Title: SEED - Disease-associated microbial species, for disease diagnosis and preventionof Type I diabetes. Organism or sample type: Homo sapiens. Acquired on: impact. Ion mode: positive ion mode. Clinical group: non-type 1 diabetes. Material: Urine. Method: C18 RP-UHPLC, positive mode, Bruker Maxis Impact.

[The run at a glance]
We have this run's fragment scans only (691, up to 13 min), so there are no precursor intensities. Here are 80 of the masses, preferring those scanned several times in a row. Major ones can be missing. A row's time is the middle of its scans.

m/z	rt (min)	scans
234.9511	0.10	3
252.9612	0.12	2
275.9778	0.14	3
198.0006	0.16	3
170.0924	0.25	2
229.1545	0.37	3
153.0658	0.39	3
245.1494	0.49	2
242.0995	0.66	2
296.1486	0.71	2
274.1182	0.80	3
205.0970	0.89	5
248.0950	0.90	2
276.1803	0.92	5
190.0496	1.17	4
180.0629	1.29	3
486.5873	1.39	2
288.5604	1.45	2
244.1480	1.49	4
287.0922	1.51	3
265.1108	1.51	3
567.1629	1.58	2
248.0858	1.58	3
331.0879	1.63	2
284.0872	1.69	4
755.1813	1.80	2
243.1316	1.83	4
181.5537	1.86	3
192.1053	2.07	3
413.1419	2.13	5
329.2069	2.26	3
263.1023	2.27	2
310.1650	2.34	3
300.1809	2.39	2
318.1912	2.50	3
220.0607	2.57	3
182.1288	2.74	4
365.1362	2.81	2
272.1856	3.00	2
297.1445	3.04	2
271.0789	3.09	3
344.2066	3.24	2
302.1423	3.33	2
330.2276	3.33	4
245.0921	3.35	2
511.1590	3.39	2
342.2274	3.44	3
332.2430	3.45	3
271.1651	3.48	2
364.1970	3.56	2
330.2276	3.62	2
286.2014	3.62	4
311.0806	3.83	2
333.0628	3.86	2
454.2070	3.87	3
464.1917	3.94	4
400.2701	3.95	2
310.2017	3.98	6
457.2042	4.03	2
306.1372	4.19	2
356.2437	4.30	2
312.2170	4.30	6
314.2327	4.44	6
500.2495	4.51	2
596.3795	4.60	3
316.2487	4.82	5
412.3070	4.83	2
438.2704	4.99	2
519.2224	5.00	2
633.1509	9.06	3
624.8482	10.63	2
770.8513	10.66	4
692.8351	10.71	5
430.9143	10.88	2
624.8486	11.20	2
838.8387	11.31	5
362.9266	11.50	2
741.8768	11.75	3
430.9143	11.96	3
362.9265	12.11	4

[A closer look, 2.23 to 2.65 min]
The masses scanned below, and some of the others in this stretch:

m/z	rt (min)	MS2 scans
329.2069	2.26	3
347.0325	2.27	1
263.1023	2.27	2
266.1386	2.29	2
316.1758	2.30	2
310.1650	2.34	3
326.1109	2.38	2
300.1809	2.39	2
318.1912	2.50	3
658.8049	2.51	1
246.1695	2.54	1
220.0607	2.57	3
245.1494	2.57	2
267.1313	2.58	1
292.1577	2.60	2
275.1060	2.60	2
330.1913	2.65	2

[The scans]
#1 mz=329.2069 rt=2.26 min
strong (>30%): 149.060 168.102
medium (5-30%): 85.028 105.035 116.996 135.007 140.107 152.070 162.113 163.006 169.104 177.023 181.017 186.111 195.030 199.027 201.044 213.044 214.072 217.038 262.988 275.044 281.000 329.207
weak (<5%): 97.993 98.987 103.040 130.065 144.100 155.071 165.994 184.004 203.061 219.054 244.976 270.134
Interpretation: Likely formula C16H28N2O5 ([M+H]+, ion C16H29N2O5+). Confidence 0.77.
Structure candidates for C16H28N2O5 [M+H]+, most likely first:
- C[N+](C)(C)CC(CC(=O)[O-])OC(=O)CCC(=O)N1CCCCC1 (in silico): 17%
- other: 83%
Peak formulas, by exact mass:
- 85.028 C4H5O2+
- 140.107 C8H14NO+
- 149.060 C9H9O2+
- 152.070 C8H10NO2+
- 155.071 C8H11O3+
- 162.113 C7H16NO3+
- 168.102 C9H14NO2+
- 214.072 C9H12NO5+
- 270.134 C13H20NO5+ (loss of C3H9N)
- 329.207 precursor

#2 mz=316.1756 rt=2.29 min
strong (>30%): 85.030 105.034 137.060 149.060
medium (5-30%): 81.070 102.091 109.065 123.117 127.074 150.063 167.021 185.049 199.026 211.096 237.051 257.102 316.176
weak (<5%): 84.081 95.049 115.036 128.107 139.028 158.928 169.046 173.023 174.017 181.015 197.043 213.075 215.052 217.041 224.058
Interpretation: A weak lead: CAR 8:2;O2, C15H25NO6, [M+H]+. Confidence 0.55.
Peak formulas, by exact mass:
- 81.070 C6H9+
- 84.081 C5H10N+
- 102.091 C5H12NO+
- 105.034 C7H5O+
- 109.065 C7H9O+
- 123.117 C9H15+
- 128.107 C7H14NO+
- 137.060 C8H9O2+
- 149.060 C9H9O2+
- 211.096 C11H15O4+
- 213.075 C10H13O5+
- 257.102 C12H17O6+ (loss of C3H9N)
- 316.176 precursor

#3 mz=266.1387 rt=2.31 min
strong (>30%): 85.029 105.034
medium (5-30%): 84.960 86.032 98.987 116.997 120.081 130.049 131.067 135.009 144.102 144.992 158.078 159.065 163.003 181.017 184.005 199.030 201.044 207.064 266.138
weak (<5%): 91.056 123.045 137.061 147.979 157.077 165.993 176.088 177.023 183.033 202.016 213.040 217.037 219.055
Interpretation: Tentative composition C14H20NO4+. A better scan would help confirm this. Confidence 0.87.
Peak formulas, by exact mass:
- 85.029 C4H5O2+
- 105.034 C7H5O+
- 120.081 C8H10N+
- 123.045 C7H7O2+
- 130.049 C5H8NO3+
- 144.102 C7H14NO2+
- 159.065 C7H11O4+
- 266.138 precursor

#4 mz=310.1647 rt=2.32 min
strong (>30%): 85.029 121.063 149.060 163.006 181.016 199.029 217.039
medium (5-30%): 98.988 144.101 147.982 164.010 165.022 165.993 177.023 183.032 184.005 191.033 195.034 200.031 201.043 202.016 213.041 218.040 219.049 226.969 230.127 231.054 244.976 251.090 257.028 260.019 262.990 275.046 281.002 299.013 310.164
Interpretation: Composition C16H24NO5+; not identified further. A better scan would help confirm this. Some main peaks are unassigned, so the spectrum may be mixed.

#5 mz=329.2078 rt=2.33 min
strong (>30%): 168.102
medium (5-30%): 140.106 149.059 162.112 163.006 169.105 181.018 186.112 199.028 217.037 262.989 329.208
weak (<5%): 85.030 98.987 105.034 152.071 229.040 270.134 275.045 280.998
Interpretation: Likely formula C16H28N2O5 ([M+H]+, ion C16H29N2O5+). Confidence 0.78.
Structure candidates for C16H28N2O5 [M+H]+, most likely first:
- C[N+](C)(C)CC(CC(=O)[O-])OC(=O)CCC(=O)N1CCCCC1 (in silico): 17%
- other: 83%
Peak formulas, by exact mass:
- 105.034 C7H5O+
- 149.059 C9H9O2+
- 152.071 C8H10NO2+
- 162.112 C7H16NO3+
- 168.102 C9H14NO2+
- 186.112 C9H16NO3+
- 270.134 C13H20NO5+ (loss of C3H9N)
- 329.208 precursor

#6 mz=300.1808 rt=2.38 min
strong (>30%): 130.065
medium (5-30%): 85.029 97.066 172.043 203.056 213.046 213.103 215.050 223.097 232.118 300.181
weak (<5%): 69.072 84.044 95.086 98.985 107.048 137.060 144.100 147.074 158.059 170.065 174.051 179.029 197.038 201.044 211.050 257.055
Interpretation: Composition C15H26NO5+; not identified further. A better scan would help confirm this. Confidence 0.90.
Peak formulas, by exact mass:
- 85.029 C4H5O2+
- 130.065 C9H8N+
- 158.059 C10H8NO+
- 223.097 C12H15O4+
- 232.118 C10H18NO5+ (loss of C5H8)
- 300.181 precursor

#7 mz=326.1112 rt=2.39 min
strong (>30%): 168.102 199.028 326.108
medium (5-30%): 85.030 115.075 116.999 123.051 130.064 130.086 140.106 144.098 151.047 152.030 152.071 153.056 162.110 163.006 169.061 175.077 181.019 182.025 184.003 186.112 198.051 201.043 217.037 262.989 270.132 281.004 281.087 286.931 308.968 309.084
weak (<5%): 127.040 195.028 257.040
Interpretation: Likely formula C15H17N3O4 ([M+Na]+, ion C15H17N3NaO4+). Confidence 0.76. Class: Carboxylic acids and derivatives.
Structure candidates for C15H17N3O4 [M+Na]+, most likely first:
- indol-3-ylacetylglutamine, NC(=O)CCC(NC(=O)Cc1c[nH]c2ccccc12)C(=O)O: 35%
- other: 65%
Peak formulas, by exact mass:
- 115.075 C6H11O2+
- 130.064 C9H8N+
- 130.086 C6H12NO2+
- 151.047 C5H8N2NaO2+
- 152.071 C8H10NO2+
- 168.102 C9H14NO2+
- 169.061 C7H9N2O3+
- 198.051 C7H8N3O4+
- 309.084 C15H14N2NaO4+ (loss of NH3)
- 326.108 precursor

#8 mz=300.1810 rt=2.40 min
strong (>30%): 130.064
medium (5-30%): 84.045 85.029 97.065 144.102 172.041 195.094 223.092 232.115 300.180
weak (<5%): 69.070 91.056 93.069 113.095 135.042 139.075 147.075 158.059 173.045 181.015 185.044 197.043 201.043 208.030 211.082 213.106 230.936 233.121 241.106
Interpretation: Composition C15H26NO5+; not identified further. Confidence 0.92.
Peak formulas, by exact mass:
- 84.045 C4H6NO+
- 85.029 C4H5O2+
- 93.069 C7H9+
- 97.065 C6H9O+
- 130.064 C9H8N+
- 144.102 C7H14NO2+
- 158.059 C10H8NO+
- 300.180 precursor

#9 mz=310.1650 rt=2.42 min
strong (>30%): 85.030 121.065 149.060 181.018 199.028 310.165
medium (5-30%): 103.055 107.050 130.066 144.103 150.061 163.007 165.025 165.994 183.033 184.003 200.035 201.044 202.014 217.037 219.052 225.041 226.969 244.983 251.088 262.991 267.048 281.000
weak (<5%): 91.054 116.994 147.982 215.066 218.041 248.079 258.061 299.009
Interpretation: Composition C16H24NO5+; not identified further.

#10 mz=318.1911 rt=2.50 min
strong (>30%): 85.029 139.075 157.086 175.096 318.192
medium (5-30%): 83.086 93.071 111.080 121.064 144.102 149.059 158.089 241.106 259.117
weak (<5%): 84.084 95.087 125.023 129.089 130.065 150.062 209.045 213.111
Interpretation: Fragments are those of a acylcarnitine. Mass fits CAR 8:1;O2, C15H27NO6, as [M+H]+.
Peak formulas, by exact mass:
- 83.086 C6H11+
- 85.029 C4H5O2+
- 93.071 C7H9+
- 111.080 C7H11O+
- 121.064 C8H9O+
- 130.065 C9H8N+
- 139.075 C8H11O2+
- 144.102 C7H14NO2+
- 149.059 C9H9O2+
- 157.086 C8H13O3+
- 175.096 C8H15O4+
- 241.106 C12H17O5+
- 259.117 C12H19O6+ (loss of C3H9N)
- 318.192 precursor

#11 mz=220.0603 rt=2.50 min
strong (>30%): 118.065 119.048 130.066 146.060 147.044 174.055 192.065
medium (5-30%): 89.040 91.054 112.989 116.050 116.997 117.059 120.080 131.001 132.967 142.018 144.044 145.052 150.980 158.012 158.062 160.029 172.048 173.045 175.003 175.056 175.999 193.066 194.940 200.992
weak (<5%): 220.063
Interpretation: Likely formula C11H9NO4 ([M+H]+, ion C11H10NO4+). Confidence 0.95.
Structure candidates for C11H9NO4 [M+H]+, most likely first:
- 4-hydroxy-8-methoxyquinoline-2-carboxylic acid, COc1cccc2c(O)cc(C(=O)O)nc12: 40%
- 2-(8-hydroxy-4-oxo-1H-quinolin-2-yl)acetic acid, O=C(O)Cc1cc(=O)c2cccc(O)c2[nH]1: 4%
- other: 56%
Peak formulas, by exact mass:
- 91.054 C7H7+
- 116.050 C8H6N+
- 118.065 C8H8N+
- 130.066 C9H8N+ (loss of C2H2O4)
- 144.044 C9H6NO+ (loss of C2H4O3)
- 145.052 C9H7NO+•
- 146.060 C9H8NO+ (loss of C2H2O3)
- 147.044 C9H7O2+ (loss of C2H3NO2)
- 174.055 C10H8NO2+ (loss of CH2O2)
- 192.065 C10H10NO3+ (loss of CO)
- 220.063 precursor

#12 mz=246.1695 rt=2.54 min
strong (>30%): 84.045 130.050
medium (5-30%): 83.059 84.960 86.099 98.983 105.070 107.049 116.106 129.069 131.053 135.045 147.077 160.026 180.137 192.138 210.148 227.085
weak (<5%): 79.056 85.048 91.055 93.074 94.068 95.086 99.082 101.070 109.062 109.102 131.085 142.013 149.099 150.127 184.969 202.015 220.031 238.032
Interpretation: Composition C12H24NO4+; not identified further. Confidence 0.97.
Peak formulas, by exact mass:
- 84.045 C4H6NO+
- 91.055 C7H7+
- 95.086 C7H11+
- 105.070 C8H9+
- 107.049 C7H7O+
- 130.050 C5H8NO3+
- 135.045 C8H7O2+
- 192.138 C12H18NO+ (loss of 3 H2O)
- 210.148 C12H20NO2+ (loss of 2 H2O)

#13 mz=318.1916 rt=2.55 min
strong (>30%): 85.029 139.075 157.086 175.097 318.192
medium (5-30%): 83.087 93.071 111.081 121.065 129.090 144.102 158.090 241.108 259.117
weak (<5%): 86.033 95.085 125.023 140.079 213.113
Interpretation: A weak lead: CAR 8:1;O2, C15H27NO6, [M+H]+. Confidence 0.54.
Peak formulas, by exact mass:
- 83.087 C6H11+
- 85.029 C4H5O2+
- 93.071 C7H9+
- 111.081 C7H11O+
- 121.065 C8H9O+
- 125.023 C6H5O3+
- 129.090 C7H13O2+
- 139.075 C8H11O2+
- 144.102 C7H14NO2+
- 157.086 C8H13O3+
- 175.097 C8H15O4+
- 241.108 C12H17O5+
- 259.117 C12H19O6+ (loss of C3H9N)
- 318.192 precursor

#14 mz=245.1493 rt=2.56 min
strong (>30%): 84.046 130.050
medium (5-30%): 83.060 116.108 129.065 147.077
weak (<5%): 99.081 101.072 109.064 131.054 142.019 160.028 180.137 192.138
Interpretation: Likely hexanoylglutamine, CCCCCC(=O)NC(CCC(N)=O)C(=O)O (C11H20N2O4, [M+H]+). Confidence 0.76. Class: Carboxylic acids and derivatives.
Structure candidates for C11H20N2O4 [M+H]+, most likely first:
- hexanoylglutamine, CCCCCC(=O)NC(CCC(N)=O)C(=O)O: 76%
- other: 24%
Peak formulas, by exact mass:
- 83.060 C4H7N2+
- 116.108 C6H14NO+ (piece *NC(=O)CCCCC)
- 129.065 C5H9N2O2+
- 130.050 C5H8NO3+ (piece *C(CCC(N)=O)C(=O)O)
- 147.077 C5H11N2O3+ (piece *NC(CCC(N)=O)C(=O)O)

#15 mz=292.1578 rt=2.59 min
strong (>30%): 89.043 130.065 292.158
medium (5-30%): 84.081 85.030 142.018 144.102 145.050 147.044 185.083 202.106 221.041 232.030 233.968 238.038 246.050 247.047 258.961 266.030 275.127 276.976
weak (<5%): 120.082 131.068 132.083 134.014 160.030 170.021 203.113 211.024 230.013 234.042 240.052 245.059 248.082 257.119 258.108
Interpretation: Tentative composition C13H26NO4S+. A better scan would help confirm this. Confidence 0.70.
Peak formulas, by exact mass:
- 84.081 C5H10N+
- 89.043 C4H9S+
- 120.082 C8H10N+
- 130.065 C9H8N+
- 142.018 C2H8NO4S+
- 144.102 C7H14NO2+
- 145.050 C6H9O4+
- 147.044 C9H7O2+
- 292.158 precursor

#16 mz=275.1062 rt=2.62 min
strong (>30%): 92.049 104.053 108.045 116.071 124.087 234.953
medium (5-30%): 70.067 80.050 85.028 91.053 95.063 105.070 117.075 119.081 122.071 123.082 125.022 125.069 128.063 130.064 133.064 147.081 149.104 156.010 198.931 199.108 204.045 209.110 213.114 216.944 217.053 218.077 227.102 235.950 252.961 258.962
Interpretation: Likely formula C11H18N2O4S ([M+H]+, ion C11H19N2O4S+). Confidence 0.87.
Structure candidates for C11H18N2O4S [M+H]+, most likely first:
- CSCCC(NC=O)C(=O)N1CCCC1C(=O)O (in silico): 22%
- other: 78%
Peak formulas, by exact mass:
- 80.050 C5H6N+
- 85.028 C4H5O2+
- 91.053 C7H7+
- 92.049 C6H6N+
- 104.053 C4H10NS+
- 105.070 C8H9+
- 108.045 C6H6NO+
- 116.071 C5H10NO2+
- 133.064 C9H9O+
- 147.081 C10H11O+
- 156.010 C6H6NO2S+
- 199.108 C9H15N2O3+ (loss of C2H4OS)
- 217.053 C9H13O4S+ (loss of C2H6N2)
- 227.102 C10H15N2O4+ (loss of CH4S)

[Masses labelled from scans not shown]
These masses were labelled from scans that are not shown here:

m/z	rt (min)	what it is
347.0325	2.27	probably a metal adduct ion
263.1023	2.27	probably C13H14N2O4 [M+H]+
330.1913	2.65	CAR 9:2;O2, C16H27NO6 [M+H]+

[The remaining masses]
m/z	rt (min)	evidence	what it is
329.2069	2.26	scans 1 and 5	probably C16H28N2O5 [M+H]+
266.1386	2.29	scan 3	tentatively C14H20NO4+
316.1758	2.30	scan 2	tentatively CAR 8:2;O2, C15H25NO6 [M+H]+
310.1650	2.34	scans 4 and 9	probably C16H24NO5+ (the spectrum may be mixed)
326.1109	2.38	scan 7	probably C15H17N3O4 [M+Na]+
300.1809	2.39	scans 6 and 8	probably C15H26NO5+
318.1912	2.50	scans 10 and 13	CAR 8:1;O2, C15H27NO6 [M+H]+
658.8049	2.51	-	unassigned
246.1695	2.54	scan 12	C12H24NO4+
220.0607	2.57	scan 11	probably C11H9NO4 [M+H]+
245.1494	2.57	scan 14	likely hexanoylglutamine, C11H20N2O4 [M+H]+
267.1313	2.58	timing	probably [M+Na]+ of the molecule that gives 245.1494 (likely hexanoylglutamine)
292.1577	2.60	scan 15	tentatively C13H26NO4S+
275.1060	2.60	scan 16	probably C11H18N2O4S [M+H]+

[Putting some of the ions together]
- At 2.57 min, 2 masses probably come from one molecule, likely hexanoylglutamine (C11H20N2O4): 245.1494 [M+H]+ and 267.1313 [M+Na]+.